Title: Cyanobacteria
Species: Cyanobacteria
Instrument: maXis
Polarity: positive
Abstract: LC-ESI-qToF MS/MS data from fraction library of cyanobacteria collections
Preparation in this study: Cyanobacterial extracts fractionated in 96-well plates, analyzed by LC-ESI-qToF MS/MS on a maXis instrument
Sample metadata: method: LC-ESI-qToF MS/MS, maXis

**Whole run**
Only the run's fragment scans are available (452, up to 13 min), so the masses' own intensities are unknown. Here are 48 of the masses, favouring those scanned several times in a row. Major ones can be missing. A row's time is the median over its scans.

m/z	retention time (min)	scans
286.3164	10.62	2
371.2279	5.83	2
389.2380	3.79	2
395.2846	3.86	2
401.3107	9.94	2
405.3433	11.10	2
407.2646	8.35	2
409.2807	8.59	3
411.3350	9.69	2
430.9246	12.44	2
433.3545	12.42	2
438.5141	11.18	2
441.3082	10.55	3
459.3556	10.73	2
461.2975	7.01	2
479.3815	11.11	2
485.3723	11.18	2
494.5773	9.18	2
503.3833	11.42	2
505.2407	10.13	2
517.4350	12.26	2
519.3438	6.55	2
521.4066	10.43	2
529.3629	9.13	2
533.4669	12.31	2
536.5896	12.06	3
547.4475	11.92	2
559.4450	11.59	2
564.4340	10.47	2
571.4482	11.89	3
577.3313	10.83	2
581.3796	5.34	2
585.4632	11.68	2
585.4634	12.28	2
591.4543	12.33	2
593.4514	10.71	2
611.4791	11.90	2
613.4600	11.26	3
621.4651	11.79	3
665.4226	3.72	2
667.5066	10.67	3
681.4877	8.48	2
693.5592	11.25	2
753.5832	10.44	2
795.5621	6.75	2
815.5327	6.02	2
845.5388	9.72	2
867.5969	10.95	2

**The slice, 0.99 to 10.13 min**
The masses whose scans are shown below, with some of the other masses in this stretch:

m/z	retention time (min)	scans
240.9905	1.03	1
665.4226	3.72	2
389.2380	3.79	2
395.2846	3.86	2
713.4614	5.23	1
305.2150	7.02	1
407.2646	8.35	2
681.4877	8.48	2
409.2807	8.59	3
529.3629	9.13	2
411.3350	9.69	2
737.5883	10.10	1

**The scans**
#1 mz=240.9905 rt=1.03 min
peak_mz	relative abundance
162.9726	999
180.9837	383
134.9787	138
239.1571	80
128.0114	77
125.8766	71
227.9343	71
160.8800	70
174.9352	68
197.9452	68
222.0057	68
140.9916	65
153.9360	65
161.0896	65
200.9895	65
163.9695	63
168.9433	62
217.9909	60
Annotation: Likely inorganic or metal-containing ion. This scan alone may not settle the call. (p = 0.72)

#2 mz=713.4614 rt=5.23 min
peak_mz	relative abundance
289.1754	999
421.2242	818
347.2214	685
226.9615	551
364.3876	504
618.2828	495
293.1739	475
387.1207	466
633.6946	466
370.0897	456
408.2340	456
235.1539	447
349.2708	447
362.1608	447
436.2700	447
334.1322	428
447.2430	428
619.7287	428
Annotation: Best ion formula, uncertain: C40H66NaO9+. This ion alone may not settle the call. (p = 0.60).
Peak formulas, by exact mass:
  235.1539 C11H23O5+
  289.1754 C16H26NaO3+

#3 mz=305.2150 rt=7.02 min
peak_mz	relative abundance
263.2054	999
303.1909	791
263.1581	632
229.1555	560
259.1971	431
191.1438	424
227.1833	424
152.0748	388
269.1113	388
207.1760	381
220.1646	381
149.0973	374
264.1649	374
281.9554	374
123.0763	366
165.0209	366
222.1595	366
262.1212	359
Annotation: Best ion formula, uncertain: C19H29O3+. This scan alone may not settle the call.

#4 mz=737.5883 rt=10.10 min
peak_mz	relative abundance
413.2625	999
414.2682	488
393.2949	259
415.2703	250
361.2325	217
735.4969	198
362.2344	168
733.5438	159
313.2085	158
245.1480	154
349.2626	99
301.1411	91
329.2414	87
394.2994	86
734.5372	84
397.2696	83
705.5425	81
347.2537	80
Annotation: Best ion formula, uncertain: C44H81O8+. This ion alone may not settle the call. Much of the strong signal is not assigned to this ion.

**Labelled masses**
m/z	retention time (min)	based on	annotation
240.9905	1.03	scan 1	probably an inorganic or metal-containing ion
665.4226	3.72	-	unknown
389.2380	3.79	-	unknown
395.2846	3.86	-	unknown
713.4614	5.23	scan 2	tentatively C40H66NaO9+
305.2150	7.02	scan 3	tentatively C19H29O3+
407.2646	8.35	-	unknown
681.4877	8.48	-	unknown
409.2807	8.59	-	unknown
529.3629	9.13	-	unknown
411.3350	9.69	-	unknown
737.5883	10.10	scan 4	tentatively C44H81O8+ (the spectrum may be mixed)